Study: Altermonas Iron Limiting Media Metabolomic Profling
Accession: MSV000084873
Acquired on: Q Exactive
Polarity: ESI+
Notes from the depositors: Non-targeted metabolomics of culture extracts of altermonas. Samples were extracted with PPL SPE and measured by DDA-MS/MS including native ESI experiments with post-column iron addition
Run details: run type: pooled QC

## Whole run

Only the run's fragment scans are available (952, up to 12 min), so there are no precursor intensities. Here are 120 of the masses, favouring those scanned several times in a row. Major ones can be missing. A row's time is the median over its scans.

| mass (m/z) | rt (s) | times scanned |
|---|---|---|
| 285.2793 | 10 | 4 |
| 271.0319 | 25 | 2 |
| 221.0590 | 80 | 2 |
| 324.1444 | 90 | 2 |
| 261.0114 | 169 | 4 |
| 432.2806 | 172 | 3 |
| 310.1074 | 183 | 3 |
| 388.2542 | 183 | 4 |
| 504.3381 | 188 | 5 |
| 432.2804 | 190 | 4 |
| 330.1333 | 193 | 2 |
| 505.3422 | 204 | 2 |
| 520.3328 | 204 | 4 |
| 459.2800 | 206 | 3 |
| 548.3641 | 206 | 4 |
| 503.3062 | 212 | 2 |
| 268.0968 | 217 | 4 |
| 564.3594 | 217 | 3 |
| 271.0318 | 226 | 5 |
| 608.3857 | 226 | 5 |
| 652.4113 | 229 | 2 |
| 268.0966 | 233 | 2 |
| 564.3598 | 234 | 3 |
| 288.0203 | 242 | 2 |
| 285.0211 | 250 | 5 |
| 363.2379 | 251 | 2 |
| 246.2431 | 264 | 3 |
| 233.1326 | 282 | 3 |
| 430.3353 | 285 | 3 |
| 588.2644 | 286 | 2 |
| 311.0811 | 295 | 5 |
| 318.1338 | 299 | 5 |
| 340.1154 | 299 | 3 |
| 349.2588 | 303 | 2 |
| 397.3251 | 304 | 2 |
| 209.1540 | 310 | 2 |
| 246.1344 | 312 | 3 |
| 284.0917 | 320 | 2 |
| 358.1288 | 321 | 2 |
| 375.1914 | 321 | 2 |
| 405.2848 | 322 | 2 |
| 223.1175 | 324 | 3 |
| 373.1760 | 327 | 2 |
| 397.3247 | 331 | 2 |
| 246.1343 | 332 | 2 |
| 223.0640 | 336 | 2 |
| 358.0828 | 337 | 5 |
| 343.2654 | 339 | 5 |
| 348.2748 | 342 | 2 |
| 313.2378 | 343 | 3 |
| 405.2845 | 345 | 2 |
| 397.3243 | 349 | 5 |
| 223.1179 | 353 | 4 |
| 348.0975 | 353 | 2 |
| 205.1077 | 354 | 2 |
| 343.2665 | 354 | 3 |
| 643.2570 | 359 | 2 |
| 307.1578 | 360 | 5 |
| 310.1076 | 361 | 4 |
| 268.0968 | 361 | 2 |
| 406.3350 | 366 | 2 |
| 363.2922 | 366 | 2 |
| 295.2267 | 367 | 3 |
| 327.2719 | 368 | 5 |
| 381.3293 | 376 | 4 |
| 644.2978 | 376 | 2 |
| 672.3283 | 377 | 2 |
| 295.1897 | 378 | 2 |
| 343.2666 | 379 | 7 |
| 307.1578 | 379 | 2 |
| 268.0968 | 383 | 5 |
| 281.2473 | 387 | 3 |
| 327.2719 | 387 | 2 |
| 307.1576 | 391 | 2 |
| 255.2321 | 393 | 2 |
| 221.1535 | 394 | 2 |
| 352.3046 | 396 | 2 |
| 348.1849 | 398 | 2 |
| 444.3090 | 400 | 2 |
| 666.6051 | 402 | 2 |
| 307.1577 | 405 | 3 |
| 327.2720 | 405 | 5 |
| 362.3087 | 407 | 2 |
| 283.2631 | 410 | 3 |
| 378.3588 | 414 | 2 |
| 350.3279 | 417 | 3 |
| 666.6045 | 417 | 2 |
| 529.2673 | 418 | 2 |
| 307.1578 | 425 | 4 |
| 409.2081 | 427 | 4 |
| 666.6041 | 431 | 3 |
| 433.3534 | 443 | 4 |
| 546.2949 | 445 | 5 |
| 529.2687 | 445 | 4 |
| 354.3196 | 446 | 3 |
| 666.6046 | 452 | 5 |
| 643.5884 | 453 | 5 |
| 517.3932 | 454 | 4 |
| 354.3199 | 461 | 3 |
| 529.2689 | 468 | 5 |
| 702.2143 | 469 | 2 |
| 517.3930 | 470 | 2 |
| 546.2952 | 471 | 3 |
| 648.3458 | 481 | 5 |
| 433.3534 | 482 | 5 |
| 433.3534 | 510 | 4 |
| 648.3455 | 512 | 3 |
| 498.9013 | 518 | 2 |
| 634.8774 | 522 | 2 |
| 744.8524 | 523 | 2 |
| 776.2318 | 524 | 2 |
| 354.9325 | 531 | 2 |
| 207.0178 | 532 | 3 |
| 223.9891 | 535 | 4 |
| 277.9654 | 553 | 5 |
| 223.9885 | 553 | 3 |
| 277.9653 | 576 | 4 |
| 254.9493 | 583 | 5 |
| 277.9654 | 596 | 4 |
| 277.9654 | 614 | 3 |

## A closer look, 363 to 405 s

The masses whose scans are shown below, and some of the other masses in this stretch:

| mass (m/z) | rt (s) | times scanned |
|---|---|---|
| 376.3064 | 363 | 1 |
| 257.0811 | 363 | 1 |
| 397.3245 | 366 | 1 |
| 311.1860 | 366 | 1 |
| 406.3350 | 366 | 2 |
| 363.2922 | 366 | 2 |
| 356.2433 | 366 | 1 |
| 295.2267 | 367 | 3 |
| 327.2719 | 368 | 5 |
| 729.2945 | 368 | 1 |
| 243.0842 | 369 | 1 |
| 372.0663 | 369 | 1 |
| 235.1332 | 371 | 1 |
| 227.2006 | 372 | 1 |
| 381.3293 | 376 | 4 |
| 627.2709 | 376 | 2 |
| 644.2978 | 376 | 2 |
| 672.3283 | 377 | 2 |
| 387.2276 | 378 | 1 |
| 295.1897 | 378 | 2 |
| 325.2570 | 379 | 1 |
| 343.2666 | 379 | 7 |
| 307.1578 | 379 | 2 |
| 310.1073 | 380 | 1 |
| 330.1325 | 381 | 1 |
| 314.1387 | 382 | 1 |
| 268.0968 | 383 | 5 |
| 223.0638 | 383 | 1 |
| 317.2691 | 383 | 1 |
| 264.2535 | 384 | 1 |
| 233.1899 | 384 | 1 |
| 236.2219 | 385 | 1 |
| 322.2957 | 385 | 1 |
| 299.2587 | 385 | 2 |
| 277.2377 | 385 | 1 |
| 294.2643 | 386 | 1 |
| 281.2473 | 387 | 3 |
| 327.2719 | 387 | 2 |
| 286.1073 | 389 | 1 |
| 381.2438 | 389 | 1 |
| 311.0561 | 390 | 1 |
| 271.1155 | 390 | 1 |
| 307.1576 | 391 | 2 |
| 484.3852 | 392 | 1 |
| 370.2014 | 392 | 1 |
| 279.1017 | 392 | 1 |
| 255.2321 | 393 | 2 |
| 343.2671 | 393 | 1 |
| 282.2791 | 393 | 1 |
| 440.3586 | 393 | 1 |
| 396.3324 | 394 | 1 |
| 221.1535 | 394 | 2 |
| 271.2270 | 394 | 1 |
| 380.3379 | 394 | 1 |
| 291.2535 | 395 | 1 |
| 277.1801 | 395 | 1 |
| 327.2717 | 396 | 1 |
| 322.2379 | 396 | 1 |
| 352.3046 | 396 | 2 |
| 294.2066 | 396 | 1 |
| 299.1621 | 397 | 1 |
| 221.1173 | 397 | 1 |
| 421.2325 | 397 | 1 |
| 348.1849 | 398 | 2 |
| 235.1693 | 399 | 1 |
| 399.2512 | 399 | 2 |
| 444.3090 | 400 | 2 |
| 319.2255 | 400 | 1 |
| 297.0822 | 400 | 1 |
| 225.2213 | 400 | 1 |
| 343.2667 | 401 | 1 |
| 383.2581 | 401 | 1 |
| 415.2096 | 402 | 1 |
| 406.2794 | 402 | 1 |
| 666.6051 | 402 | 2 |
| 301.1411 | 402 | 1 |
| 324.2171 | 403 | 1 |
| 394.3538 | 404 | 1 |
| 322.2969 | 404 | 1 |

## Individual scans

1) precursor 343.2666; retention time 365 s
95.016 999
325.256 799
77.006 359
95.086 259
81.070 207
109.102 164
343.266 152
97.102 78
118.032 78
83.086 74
C20H39O2S+; most likely C20H38O2S as [M+H]+. No structure assigned.
Structure candidates for C20H38O2S [M+H]+, most likely first: CCCCCC=CCC=CCCCCCCCCS(=O)CCO (in silico) (0.18) | other (0.82)
Annotated peaks: m/z 77.006 C2H5OS+ | m/z 81.070 C6H9+ | m/z 83.086 C6H11+ | m/z 95.016 C2H7O2S+ | m/z 95.086 C7H11+ | m/z 97.102 C7H13+ | m/z 109.102 C8H13+ | m/z 325.256 C20H37OS+ loss of H2O | m/z 343.266 C20H39O2S+ (precursor)

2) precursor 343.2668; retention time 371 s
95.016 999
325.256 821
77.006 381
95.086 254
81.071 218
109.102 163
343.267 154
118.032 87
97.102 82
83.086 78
C20H39O2S+; most likely C20H38O2S as [M+H]+. No structure assigned.
Structure candidates for C20H38O2S [M+H]+, most likely first: CCCCCC=CCC=CCCCCCCCCS(=O)CCO (in silico) (0.18) | other (0.82)
Annotated peaks: m/z 77.006 C2H5OS+ | m/z 81.071 C6H9+ | m/z 83.086 C6H11+ | m/z 95.016 C2H7O2S+ | m/z 95.086 C7H11+ | m/z 97.102 C7H13+ | m/z 109.102 C8H13+ | m/z 325.256 C20H37OS+ loss of H2O | m/z 343.267 C20H39O2S+ (precursor)

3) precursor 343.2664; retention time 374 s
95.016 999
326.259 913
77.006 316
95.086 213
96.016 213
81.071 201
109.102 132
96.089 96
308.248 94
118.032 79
C20H39O2S+; most likely C20H38O2S as [M+H]+. No structure assigned. A better scan would help confirm this.
Structure candidates for C20H38O2S [M+H]+, most likely first: CCCCCC=CCC=CCCCCCCCCS(=O)CCO (in silico) (0.11) | other (0.89)
Annotated peaks: m/z 77.006 C2H5OS+ | m/z 81.071 C6H9+ | m/z 95.016 C2H7O2S+ | m/z 95.086 C7H11+ | m/z 109.102 C8H13+

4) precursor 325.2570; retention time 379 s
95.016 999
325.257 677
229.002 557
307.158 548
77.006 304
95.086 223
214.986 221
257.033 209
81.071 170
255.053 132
This mass peaks at the same time as that of scan 1, and together they fit one molecule, C20H38O2S, as [M+H]+ there and [M+H-H2O]+ here. So this ion is probably C20H37OS+.

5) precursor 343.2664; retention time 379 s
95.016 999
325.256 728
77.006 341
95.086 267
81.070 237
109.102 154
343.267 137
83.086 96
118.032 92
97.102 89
C20H39O2S+; most likely C20H38O2S as [M+H]+. No structure assigned.
Structure candidates for C20H38O2S [M+H]+, most likely first: CCCCCC=CCC=CCCCCCCCCS(=O)CCO (in silico) (0.18) | other (0.82)
Annotated peaks: m/z 77.006 C2H5OS+ | m/z 81.070 C6H9+ | m/z 83.086 C6H11+ | m/z 95.016 C2H7O2S+ | m/z 95.086 C7H11+ | m/z 97.102 C7H13+ | m/z 109.102 C8H13+ | m/z 325.256 C20H37OS+ loss of H2O | m/z 343.267 C20H39O2S+ (precursor)

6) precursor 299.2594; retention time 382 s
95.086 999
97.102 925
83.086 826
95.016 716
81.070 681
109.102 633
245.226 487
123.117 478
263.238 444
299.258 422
C18H35O3+; most likely C18H34O3 as [M+H]+. No structure assigned.
Structure candidates for C18H34O3 [M+H]+, most likely first: FA 18:1+1O, CCCCCCCCC1OC1CCCCCCCC(=O)O (0.31) | 10-Oxooctadecanoic acid, CCCCCCCCC(=O)CCCCCCCCC(=O)O (0.05) | 12-Oxooctadecanoic acid, CCCCCCC(=O)CCCCCCCCCCC(=O)O (0.04) | other (0.60)
Annotated peaks: m/z 81.070 C6H9+ | m/z 83.086 C6H11+ | m/z 95.086 C7H11+ | m/z 97.102 C7H13+ | m/z 109.102 C8H13+ | m/z 123.117 C9H15+ | m/z 245.226 C18H29+ loss of 3 H2O | m/z 263.238 C18H31O+ loss of 2 H2O | m/z 299.258 C18H35O3+ (precursor)

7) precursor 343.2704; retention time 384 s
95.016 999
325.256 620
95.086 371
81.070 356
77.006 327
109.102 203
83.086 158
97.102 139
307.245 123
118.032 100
Low-mass fragments fit 109.102 C8H13+, 97.102 C7H13+, 95.086 C7H11+, 83.086 C6H11+, 81.070 C6H9+.

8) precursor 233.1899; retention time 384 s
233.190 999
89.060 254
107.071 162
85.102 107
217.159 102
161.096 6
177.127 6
Tentative composition C16H25O+.

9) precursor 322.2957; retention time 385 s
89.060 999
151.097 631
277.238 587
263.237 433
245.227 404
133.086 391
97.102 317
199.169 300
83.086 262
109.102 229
Mass differences fit C2H7N to 277.238. Low-mass fragments fit 109.102 C8H13+, 97.102 C7H13+, 89.060 C4H9O2+, 83.086 C6H11+. Often a marker: 89.060 (polyethylene glycol unit); isomers are possible.

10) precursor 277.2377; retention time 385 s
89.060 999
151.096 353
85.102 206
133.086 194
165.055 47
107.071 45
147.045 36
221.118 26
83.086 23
[M+H]+ of C15H32O4, probably 2-[2-(2-nonoxyethoxy)ethoxy]ethanol, CCCCCCCCCOCCOCCOCCO.
Structure candidates for C15H32O4 [M+H]+, most likely first: 2-[2-(2-nonoxyethoxy)ethoxy]ethanol, CCCCCCCCCOCCOCCOCCO (0.73) | 2-[2-[2-(2-methyloctoxy)ethoxy]ethoxy]ethanol, CCCCCCC(C)COCCOCCOCCO (0.03) | other (0.24)
Annotated peaks: m/z 85.102 C6H13+ | m/z 107.071 C4H11O3+ | m/z 151.096 C6H15O4+

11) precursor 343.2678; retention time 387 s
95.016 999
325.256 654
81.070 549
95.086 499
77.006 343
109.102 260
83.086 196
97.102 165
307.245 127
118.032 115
C20H39O2S+; most likely C20H38O2S as [M+H]+. No structure assigned.
Structure candidates for C20H38O2S [M+H]+, most likely first: CCCCCC=CCC=CCCCCCCCCS(=O)CCO (in silico) (0.18) | other (0.82)
Annotated peaks: m/z 77.006 C2H5OS+ | m/z 81.070 C6H9+ | m/z 83.086 C6H11+ | m/z 95.016 C2H7O2S+ | m/z 95.086 C7H11+ | m/z 97.102 C7H13+ | m/z 109.102 C8H13+ | m/z 307.245 C20H35S+ loss of 2 H2O | m/z 325.256 C20H37OS+ loss of H2O

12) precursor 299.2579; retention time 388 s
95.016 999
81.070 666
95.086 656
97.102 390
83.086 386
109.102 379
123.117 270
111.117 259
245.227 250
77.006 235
C18H35O3+; most likely C18H34O3 as [M+H]+. No structure assigned.
Structure candidates for C18H34O3 [M+H]+, most likely first: FA 18:1+1O, CCCCCCCCC1OC1CCCCCCCC(=O)O (0.30) | 10-Oxooctadecanoic acid, CCCCCCCCC(=O)CCCCCCCCC(=O)O (0.05) | 12-Oxooctadecanoic acid, CCCCCCC(=O)CCCCCCCCCCC(=O)O (0.04) | other (0.61)
Annotated peaks: m/z 81.070 C6H9+ | m/z 83.086 C6H11+ | m/z 95.086 C7H11+ | m/z 97.102 C7H13+ | m/z 109.102 C8H13+ | m/z 111.117 C8H15+ | m/z 123.117 C9H15+ | m/z 245.227 C18H29+ loss of 3 H2O

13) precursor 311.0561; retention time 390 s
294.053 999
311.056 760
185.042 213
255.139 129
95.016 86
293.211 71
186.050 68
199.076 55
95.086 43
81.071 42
No confident match or formula.

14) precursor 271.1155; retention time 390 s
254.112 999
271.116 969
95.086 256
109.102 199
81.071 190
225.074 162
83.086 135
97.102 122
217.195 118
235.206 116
Ranked ion formulas (unconfirmed): C17H19OS+ 0.72; C11H20NaO6+ 0.11. If C17H19OS+: assigned product ions: 225.074 C15H13S+, 109.102 C8H13+, 97.102 C7H13+, 95.086 C7H11+, 83.086 C6H11+, 81.071 C6H9+. Mass differences fit C2H6O to 225.074.

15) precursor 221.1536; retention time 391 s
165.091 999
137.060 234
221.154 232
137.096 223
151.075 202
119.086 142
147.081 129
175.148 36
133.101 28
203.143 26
Tentatively 2,6-Di-tert-butyl-1,4-benzoquinone, CC(C)(C)C1=CC(=O)C=C(C(C)(C)C)C1=O (C14H20O2, [M+H]+).
Structure candidates for C14H20O2 [M+H]+, most likely first: 2,6-Di-tert-butyl-1,4-benzoquinone, CC(C)(C)C1=CC(=O)C=C(C(C)(C)C)C1=O (0.64) | CC(C)(C)C1=CC(=O)C(C(C)(C)C)=CC1=O (0.07) | 2,2,5,7,8-Pentamethyl-6-chromanol, Cc1c(C)c2c(c(C)c1O)CCC(C)(C)O2 (0.06) | 2,6-di(butan-2-yl)cyclohexa-2,5-diene-1,4-dione, CCC(C)C1=CC(=O)C=C(C(C)CC)C1=O (0.04) | other (0.19)
Annotated peaks: m/z 119.086 C9H11+ | m/z 137.060 C8H9O2+ loss of C6H12 | m/z 137.096 C9H13O+ loss of C5H8O | m/z 147.081 C10H11O+ loss of C4H10O | m/z 151.075 C9H11O2+ loss of C5H10 | m/z 165.091 C10H13O2+ loss of C4H8 | m/z 221.154 C14H21O2+ (precursor)

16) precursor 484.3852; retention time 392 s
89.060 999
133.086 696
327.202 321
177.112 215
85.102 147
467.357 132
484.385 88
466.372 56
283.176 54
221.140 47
[M+NH4]+ of C24H50O8; a weak lead is CCCCCCCCCCOCCOCCOCCOCCOCCOCCOCCO or something close to it. Likely class: Organooxygen compounds.
Annotated peaks: m/z 85.102 C6H13+ | m/z 89.060 C4H9O2+ | m/z 133.086 C6H13O3+ | m/z 177.112 C8H17O4+ | m/z 221.140 C10H21O5+ | m/z 283.176 C12H27O7+ | m/z 327.202 C14H31O8+ | m/z 467.357 C24H51O8+ loss of NH3 | m/z 484.385 C24H54NO8+ (precursor)

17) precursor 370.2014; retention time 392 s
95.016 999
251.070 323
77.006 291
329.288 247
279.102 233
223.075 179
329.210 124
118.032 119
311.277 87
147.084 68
Tentative composition C22H28NO4+. Some main peaks are unassigned, so the spectrum may be mixed.

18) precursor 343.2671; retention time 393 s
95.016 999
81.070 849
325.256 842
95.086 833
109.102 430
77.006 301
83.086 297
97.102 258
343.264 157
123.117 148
C20H39O2S+; most likely C20H38O2S as [M+H]+. No structure assigned.
Annotated peaks: m/z 77.006 C2H5OS+ | m/z 81.070 C6H9+ | m/z 83.086 C6H11+ | m/z 95.016 C2H7O2S+ | m/z 95.086 C7H11+ | m/z 97.102 C7H13+ | m/z 109.102 C8H13+ | m/z 123.117 C9H15+ | m/z 325.256 C20H37OS+ loss of H2O | m/z 343.264 C20H39O2S+ (precursor)

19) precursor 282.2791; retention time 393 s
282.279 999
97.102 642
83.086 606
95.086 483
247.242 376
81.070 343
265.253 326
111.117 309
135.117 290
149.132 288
Tentatively the lipid FA 18:1 amide (C18H35NO, [M+H]+).
Annotated peaks: m/z 81.070 C6H9+ | m/z 83.086 C6H11+ | m/z 95.086 C7H11+ | m/z 97.102 C7H13+ | m/z 111.117 C8H15+ | m/z 135.117 C10H15+ | m/z 149.132 C11H17+ | m/z 247.242 C18H31+ loss of H2O + NH3 | m/z 265.253 C18H33O+ loss of NH3 | m/z 282.279 C18H36NO+ (precursor)

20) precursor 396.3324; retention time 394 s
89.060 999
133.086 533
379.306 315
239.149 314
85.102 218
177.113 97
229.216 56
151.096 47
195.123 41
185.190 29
[M+NH4]+ of C20H42O6; a weak lead is 2-[2-[2-[2-(2-decoxyethoxy)ethoxy]ethoxy]ethoxy]ethanol, CCCCCCCCCCOCCOCCOCCOCCOCCO or something close to it.
Annotated peaks: m/z 85.102 C6H13+ | m/z 89.060 C4H9O2+ | m/z 133.086 C6H13O3+ | m/z 151.096 C6H15O4+ | m/z 177.113 C8H17O4+ | m/z 195.123 C8H19O5+ | m/z 239.149 C10H23O6+ | m/z 379.306 C20H43O6+ loss of NH3

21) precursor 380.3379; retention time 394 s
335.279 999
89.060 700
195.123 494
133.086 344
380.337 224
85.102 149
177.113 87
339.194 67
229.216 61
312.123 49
[M+NH4]+ of C20H42O5; probably 3,6,9,12-Tetraoxatetracosan-1-ol, CCCCCCCCCCCCOCCOCCOCCOCCO or a near isomer. Likely class: Organooxygen compounds.
Annotated peaks: m/z 85.102 C6H13+ | m/z 195.123 C8H19O5+ | m/z 335.279 C18H39O5+ loss of C2H7N | m/z 380.337 C20H46NO5+ (precursor)

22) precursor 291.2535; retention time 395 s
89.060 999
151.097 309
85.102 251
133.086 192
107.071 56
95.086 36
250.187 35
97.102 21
C16H35O4+; most likely C16H34O4 as [M+H]+. No structure assigned.
Annotated peaks: m/z 85.102 C6H13+ | m/z 107.071 C4H11O3+ | m/z 151.097 C6H15O4+

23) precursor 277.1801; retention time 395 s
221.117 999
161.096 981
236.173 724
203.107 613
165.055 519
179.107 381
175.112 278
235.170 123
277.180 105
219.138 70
Ion formula C17H25O3+; adduct and structure open.
Structure candidates for C17H24O3 [M+H]+, most likely first: CC(C)(C)C1=CC(=CC(=O)CO)C=C(C(C)(C)C)C1=O (0.10) | other (0.90)
Annotated peaks: m/z 161.096 C11H13O+ | m/z 165.055 C9H9O3+ | m/z 175.112 C12H15O+ | m/z 179.107 C11H15O2+ loss of C6H10O | m/z 203.107 C13H15O2+ loss of C4H10O | m/z 219.138 C14H19O2+ loss of C3H6O | m/z 221.117 C13H17O3+ loss of C4H8 | m/z 235.170 C15H23O2+ loss of C2H2O | m/z 277.180 C17H25O3+ (precursor)

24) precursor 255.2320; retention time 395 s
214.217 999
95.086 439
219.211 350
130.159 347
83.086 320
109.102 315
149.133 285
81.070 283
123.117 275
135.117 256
Ion formula C16H31O2+; adduct and structure open.
Annotated peaks: m/z 81.070 C6H9+ | m/z 83.086 C6H11+ | m/z 95.086 C7H11+ | m/z 109.102 C8H13+ | m/z 123.117 C9H15+ | m/z 135.117 C10H15+ | m/z 219.211 C16H27+ loss of 2 H2O

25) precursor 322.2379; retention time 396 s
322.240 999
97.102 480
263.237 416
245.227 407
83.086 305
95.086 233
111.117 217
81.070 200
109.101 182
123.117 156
Tentative composition C19H32NO3+.
Annotated peaks: m/z 81.070 C6H9+ | m/z 83.086 C6H11+ | m/z 95.086 C7H11+ | m/z 97.102 C7H13+ | m/z 109.101 C8H13+ | m/z 111.117 C8H15+ | m/z 123.117 C9H15+ | m/z 245.227 C18H29+ loss of CH3NO3 | m/z 263.237 C18H31O+ loss of CHNO2 | m/z 322.240 C19H32NO3+ (precursor)

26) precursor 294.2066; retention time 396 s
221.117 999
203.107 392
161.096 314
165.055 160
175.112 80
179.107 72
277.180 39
Ion formula C17H28NO3+; adduct and structure open.
Annotated peaks: m/z 161.096 C11H13O+ | m/z 165.055 C9H9O3+ | m/z 175.112 C12H15O+ | m/z 179.107 C11H15O2+ | m/z 221.117 C13H17O3+ loss of C4H11N

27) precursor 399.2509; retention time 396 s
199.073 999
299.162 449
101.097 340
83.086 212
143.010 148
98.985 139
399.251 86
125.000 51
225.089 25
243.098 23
Level 2: Tri(butoxyethyl)phosphate | C18H39O7P | [M+H]+ | CCCCOCCOP(=O)(OCCOCCCC)OCCOCCCC Stereochemistry is not determined. (Organic acids and derivatives / Organic phosphoric acids and derivatives).
Annotated peaks: m/z 83.086 C6H11+ | m/z 98.985 H4O4P+ | m/z 101.097 C6H13O+ | m/z 125.000 C2H6O4P+ | m/z 143.010 C2H8O5P+ | m/z 199.073 C6H16O5P+ | m/z 225.089 C8H18O5P+ | m/z 299.162 C12H28O6P+ | m/z 399.251 C18H40O7P+ (precursor)

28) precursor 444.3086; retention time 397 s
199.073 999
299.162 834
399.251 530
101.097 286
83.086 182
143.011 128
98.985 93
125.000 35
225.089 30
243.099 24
C20H47NO7P+; most likely C20H43O7P as [M+NH4]+. No structure assigned.
Structure candidates for C20H43O7P [M+NH4]+, most likely first: CCCCCCOCCOP(=O)(OCCOCCCC)OCCOCCCC (in silico) (0.10) | other (0.90)
Annotated peaks: m/z 83.086 C6H11+ | m/z 98.985 H4O4P+ | m/z 101.097 C6H13O+ | m/z 143.011 C2H8O5P+ | m/z 199.073 C6H16O5P+ | m/z 299.162 C12H28O6P+ | m/z 399.251 C18H40O7P+ loss of C2H7N

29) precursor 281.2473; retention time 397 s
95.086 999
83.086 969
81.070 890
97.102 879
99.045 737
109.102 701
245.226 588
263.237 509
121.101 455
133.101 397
This mass peaks at the same time as that of scan 6, and the two masses fit one molecule, C18H34O3, as [M+H]+ there and [M+H-H2O]+ here. That would make the ion C18H33O2+.
Annotated peaks: m/z 81.070 C6H9+ | m/z 83.086 C6H11+ | m/z 95.086 C7H11+ | m/z 97.102 C7H13+ | m/z 99.045 C5H7O2+ | m/z 109.102 C8H13+ | m/z 121.101 C9H13+ | m/z 133.101 C10H13+ | m/z 245.226 C18H29+ loss of 2 H2O | m/z 263.237 C18H31O+ loss of H2O

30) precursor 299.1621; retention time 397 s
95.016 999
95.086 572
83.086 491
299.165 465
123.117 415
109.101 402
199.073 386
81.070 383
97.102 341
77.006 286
Tentative composition C12H28O6P+. May be an in-source fragment.
Annotated peaks: m/z 81.070 C6H9+ | m/z 83.086 C6H11+ | m/z 95.086 C7H11+ | m/z 97.102 C7H13+ | m/z 109.101 C8H13+ | m/z 123.117 C9H15+ | m/z 199.073 C6H16O5P+ | m/z 299.165 C12H28O6P+ (precursor)

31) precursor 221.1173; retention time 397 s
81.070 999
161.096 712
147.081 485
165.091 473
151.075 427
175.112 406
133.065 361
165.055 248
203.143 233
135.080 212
Ion formula C13H17O3+; adduct and structure open.
Annotated peaks: m/z 81.070 C6H9+ | m/z 133.065 C9H9O+ loss of C4H8O2 | m/z 135.080 C9H11O+ loss of C4H6O2 | m/z 147.081 C10H11O+ loss of C3H6O2 | m/z 151.075 C9H11O2+ loss of C4H6O | m/z 161.096 C11H13O+ loss of C2H4O2 | m/z 165.055 C9H9O3+ loss of C4H8 | m/z 165.091 C10H13O2+ loss of C3H4O | m/z 175.112 C12H15O+ loss of CH2O2

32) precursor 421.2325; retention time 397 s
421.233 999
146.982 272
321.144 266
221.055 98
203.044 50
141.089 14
Elutes with scan 27, and together they fit one molecule, C18H39O7P, as [M+H]+ there and [M+Na]+ here. The ion is then C18H39NaO7P+.
Structure candidates for C18H39O7P [M+Na]+, most likely first: Tri(butoxyethyl)phosphate, CCCCOCCOP(=O)(OCCOCCCC)OCCOCCCC (0.17) | other (0.83)
Annotated peaks: m/z 141.089 C6H14NaO2+ | m/z 146.982 C2H5NaO4P+ | m/z 203.044 C6H13NaO4P+ | m/z 221.055 C6H15NaO5P+ | m/z 321.144 C12H27NaO6P+ | m/z 421.233 C18H39NaO7P+ (precursor)

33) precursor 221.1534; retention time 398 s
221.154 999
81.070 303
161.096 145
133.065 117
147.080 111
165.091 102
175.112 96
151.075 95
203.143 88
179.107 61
[M+H]+ of C14H20O2, probably 1-(4-ethoxyphenyl)-4-methylpentan-1-one, CCOc1ccc(C(=O)CCC(C)C)cc1. Likely class: Organooxygen compounds.
Structure candidates for C14H20O2 [M+H]+, most likely first: 1-(4-ethoxyphenyl)-4-methylpentan-1-one, CCOc1ccc(C(=O)CCC(C)C)cc1 (0.73) | other (0.27)
Annotated peaks: m/z 81.070 C6H9+ | m/z 133.065 C9H9O+ loss of C5H12O | m/z 147.080 C10H11O+ loss of C4H10O | m/z 151.075 C9H11O2+ loss of C5H10 | m/z 161.096 C11H13O+ loss of C3H8O | m/z 165.091 C10H13O2+ loss of C4H8 | m/z 175.112 C12H15O+ loss of C2H6O | m/z 179.107 C11H15O2+ loss of C3H6 | m/z 203.143 C14H19O+ loss of H2O | m/z 221.154 C14H21O2+ (precursor)

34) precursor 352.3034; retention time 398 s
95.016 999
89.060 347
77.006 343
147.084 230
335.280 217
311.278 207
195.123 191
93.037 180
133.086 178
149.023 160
Low-mass fragments fit 133.086 C6H13O3+, 89.060 C4H9O2+. Often a marker: 133.086 (polyethylene glycol unit), 89.060 (polyethylene glycol unit); isomers are possible.

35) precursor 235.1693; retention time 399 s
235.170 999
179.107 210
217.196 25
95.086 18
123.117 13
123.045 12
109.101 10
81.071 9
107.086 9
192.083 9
C15H23O2+; most likely C15H22O2 as [M+H]+. No structure assigned.
Structure candidates for C15H22O2 [M+H]+, most likely first: 3,5-Ditert-butyl-4-hydroxybenzaldehyde, CC(C)(C)c1cc(C=O)cc(C(C)(C)C)c1O (0.33) | 3,5-Di-tert-butylsalicylaldehyde, CC(C)(C)c1cc(C=O)c(O)c(C(C)(C)C)c1 (0.07) | other (0.60)
Annotated peaks: m/z 81.071 C6H9+ | m/z 95.086 C7H11+ | m/z 107.086 C8H11+ | m/z 109.101 C8H13+ | m/z 123.045 C7H7O2+ | m/z 123.117 C9H15+ | m/z 179.107 C11H15O2+ loss of C4H8 | m/z 235.170 C15H23O2+ (precursor)

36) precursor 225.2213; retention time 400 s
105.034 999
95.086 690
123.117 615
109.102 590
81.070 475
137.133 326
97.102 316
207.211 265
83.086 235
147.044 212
Ion formula C15H29O+; adduct and structure open.
Annotated peaks: m/z 81.070 C6H9+ | m/z 83.086 C6H11+ | m/z 95.086 C7H11+ | m/z 97.102 C7H13+ | m/z 109.102 C8H13+ | m/z 123.117 C9H15+ | m/z 137.133 C10H17+ loss of C5H12O | m/z 207.211 C15H27+ loss of H2O

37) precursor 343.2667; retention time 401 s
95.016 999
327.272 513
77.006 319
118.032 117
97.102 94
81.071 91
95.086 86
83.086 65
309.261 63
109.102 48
Tentative composition C20H39O2S+.
Annotated peaks: m/z 77.006 C2H5OS+ | m/z 81.071 C6H9+ | m/z 83.086 C6H11+ | m/z 95.016 C2H7O2S+ | m/z 95.086 C7H11+ | m/z 97.102 C7H13+ | m/z 109.102 C8H13+

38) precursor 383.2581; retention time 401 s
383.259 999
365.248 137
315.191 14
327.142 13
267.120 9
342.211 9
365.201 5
Ranked ion formulas (unconfirmed): C25H35O3+ 0.84. Mass differences fit H2O to 365.248.

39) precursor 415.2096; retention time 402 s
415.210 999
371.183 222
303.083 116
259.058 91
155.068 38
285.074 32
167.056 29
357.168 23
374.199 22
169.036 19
Tentative composition C22H32NaO6+.
Annotated peaks: m/z 155.068 C6H12NaO3+ | m/z 167.056 C5H11O6+ | m/z 259.058 C12H12NaO5+ | m/z 285.074 C14H14NaO5+ | m/z 357.168 C19H26NaO5+ loss of C3H6O | m/z 371.183 C20H28NaO5+ loss of C2H4O | m/z 415.210 C22H32NaO6+ (precursor)

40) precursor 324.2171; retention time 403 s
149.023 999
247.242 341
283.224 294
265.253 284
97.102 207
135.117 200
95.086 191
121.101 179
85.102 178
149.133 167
C18H30NO4+; most likely C18H26O4 as [M+NH4]+. No structure assigned. Likely class: Benzene and substituted derivatives.
Annotated peaks: m/z 85.102 C6H13+ | m/z 95.086 C7H11+ | m/z 97.102 C7H13+ | m/z 121.101 C9H13+ | m/z 135.117 C10H15+ | m/z 149.023 C8H5O3+ | m/z 149.133 C11H17+

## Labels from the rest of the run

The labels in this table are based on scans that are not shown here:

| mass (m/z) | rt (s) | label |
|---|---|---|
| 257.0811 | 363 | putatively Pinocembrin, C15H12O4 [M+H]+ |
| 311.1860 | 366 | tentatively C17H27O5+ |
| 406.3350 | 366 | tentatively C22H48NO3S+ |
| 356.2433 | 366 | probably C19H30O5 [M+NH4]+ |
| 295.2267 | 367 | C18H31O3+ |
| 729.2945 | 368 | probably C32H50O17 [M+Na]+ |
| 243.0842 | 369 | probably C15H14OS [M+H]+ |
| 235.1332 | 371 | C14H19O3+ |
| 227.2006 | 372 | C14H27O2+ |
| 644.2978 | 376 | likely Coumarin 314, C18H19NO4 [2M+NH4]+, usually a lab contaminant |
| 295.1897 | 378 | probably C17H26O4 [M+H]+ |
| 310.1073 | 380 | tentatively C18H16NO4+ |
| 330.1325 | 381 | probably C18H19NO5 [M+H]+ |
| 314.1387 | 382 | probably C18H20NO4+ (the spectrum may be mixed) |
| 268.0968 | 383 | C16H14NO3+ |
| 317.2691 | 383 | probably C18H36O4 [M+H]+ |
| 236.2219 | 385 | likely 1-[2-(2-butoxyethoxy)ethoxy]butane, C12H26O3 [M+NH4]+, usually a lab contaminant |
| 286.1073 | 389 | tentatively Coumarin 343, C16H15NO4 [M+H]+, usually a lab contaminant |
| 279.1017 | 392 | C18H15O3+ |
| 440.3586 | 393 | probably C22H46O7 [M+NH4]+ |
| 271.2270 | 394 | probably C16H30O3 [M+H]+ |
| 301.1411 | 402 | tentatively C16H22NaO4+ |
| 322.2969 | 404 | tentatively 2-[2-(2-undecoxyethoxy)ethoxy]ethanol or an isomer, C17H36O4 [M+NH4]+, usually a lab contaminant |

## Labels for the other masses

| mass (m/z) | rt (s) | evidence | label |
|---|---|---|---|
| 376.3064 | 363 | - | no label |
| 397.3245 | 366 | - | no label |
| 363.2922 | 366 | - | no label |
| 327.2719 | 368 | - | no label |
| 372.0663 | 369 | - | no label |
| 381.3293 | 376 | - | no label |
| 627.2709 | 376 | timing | probably [2M+H]+ of the molecule that gives 644.2978 (likely Coumarin 314), usually a lab contaminant |
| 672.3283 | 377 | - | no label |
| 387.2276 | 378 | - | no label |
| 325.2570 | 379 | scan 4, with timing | probably [M+H-H2O]+ of the molecule that gives 343.2666 (C20H38O2S) |
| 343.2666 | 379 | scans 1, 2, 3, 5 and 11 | probably C20H38O2S [M+H]+ |
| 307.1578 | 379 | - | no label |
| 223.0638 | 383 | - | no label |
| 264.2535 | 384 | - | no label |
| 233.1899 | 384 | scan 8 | tentatively C16H25O+ |
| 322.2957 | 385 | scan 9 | no label |
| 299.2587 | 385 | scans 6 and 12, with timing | probably [M+H-H2O]+ of the molecule that gives 317.2691 (C18H36O4) |
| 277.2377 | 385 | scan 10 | likely 2-[2-(2-nonoxyethoxy)ethoxy]ethanol, C15H32O4 [M+H]+, usually a lab contaminant |
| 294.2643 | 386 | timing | probably [M+NH4]+ of the molecule that gives 277.2377 (likely 2-[2-(2-nonoxyethoxy)ethoxy]ethanol), usually a lab contaminant |
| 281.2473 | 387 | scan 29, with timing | probably [M+H-2H2O]+ of the molecule that gives 317.2691 (C18H36O4) |
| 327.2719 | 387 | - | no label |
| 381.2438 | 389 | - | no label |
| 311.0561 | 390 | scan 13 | no label |
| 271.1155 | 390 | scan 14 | no label |
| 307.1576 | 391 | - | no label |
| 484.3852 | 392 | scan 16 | tentatively CCCCCCCCCCOCCOCCOCCOCCOCCOCCOCCO or an isomer, C24H50O8 [M+NH4]+, usually a lab contaminant |
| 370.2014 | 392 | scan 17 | tentatively C22H28NO4+ (the spectrum may be mixed) |
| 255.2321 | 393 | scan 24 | C16H31O2+ |
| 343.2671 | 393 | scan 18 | probably C20H38O2S [M+H]+ |
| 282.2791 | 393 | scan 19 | tentatively FA 18:1 amide, C18H35NO [M+H]+, usually a lab contaminant |
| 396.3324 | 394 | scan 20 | tentatively 2-[2-[2-[2-(2-decoxyethoxy)ethoxy]ethoxy]ethoxy]ethanol or an isomer, C20H42O6 [M+NH4]+, usually a lab contaminant |
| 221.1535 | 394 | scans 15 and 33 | likely 1-(4-ethoxyphenyl)-4-methylpentan-1-one, C14H20O2 [M+H]+ |
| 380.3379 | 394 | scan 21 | likely 3,6,9,12-Tetraoxatetracosan-1-ol or an isomer, C20H42O5 [M+NH4]+, usually a lab contaminant |
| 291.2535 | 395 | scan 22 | probably C16H34O4 [M+H]+ |
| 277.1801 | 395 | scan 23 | C17H25O3+ |
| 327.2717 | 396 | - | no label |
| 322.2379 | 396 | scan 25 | tentatively C19H32NO3+ |
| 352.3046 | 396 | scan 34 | no label |
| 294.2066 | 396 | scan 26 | C17H28NO3+ |
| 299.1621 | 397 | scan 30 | tentatively C12H28O6P+ |
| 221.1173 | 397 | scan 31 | C13H17O3+ |
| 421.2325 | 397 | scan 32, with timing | probably [M+Na]+ of the molecule that gives 399.2512 (putatively Tri(butoxyethyl)phosphate), usually a lab contaminant |
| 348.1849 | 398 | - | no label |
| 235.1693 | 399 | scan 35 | probably C15H22O2 [M+H]+ |
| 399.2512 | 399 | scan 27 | putatively Tri(butoxyethyl)phosphate, C18H39O7P [M+H]+, usually a lab contaminant |
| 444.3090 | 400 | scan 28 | probably C20H43O7P [M+NH4]+ |
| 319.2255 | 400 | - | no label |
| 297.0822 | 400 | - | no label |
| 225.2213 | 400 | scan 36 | C15H29O+ |
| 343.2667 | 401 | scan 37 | tentatively C20H39O2S+ |
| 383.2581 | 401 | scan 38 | no label |
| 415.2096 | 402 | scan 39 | tentatively C22H32NaO6+ |
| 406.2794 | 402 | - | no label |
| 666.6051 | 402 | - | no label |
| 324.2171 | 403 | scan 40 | probably C18H26O4 [M+NH4]+ |
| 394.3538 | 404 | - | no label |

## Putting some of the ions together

- At 376 s, 2 masses probably come from one molecule, likely Coumarin 314 (C18H19NO4), usually a lab contaminant: 644.2978 [2M+NH4]+ and 627.2709 [2M+H]+.
- At 379 s, 2 masses probably come from one molecule, C20H38O2S: 343.2666 [M+H]+ and 325.2570 [M+H-H2O]+.
- At 383 s, 3 masses probably come from one molecule, C18H36O4: 317.2691 [M+H]+, 299.2587 [M+H-H2O]+ and 281.2473 [M+H-2H2O]+.
- At 385 s, 2 masses probably come from one molecule, likely 2-[2-(2-nonoxyethoxy)ethoxy]ethanol (C15H32O4), usually a lab contaminant: 277.2377 [M+H]+ and 294.2643 [M+NH4]+.
- At 399 s, 2 masses probably come from one molecule, putatively Tri(butoxyethyl)phosphate (C18H39O7P), usually a lab contaminant: 399.2512 [M+H]+ and 421.2325 [M+Na]+.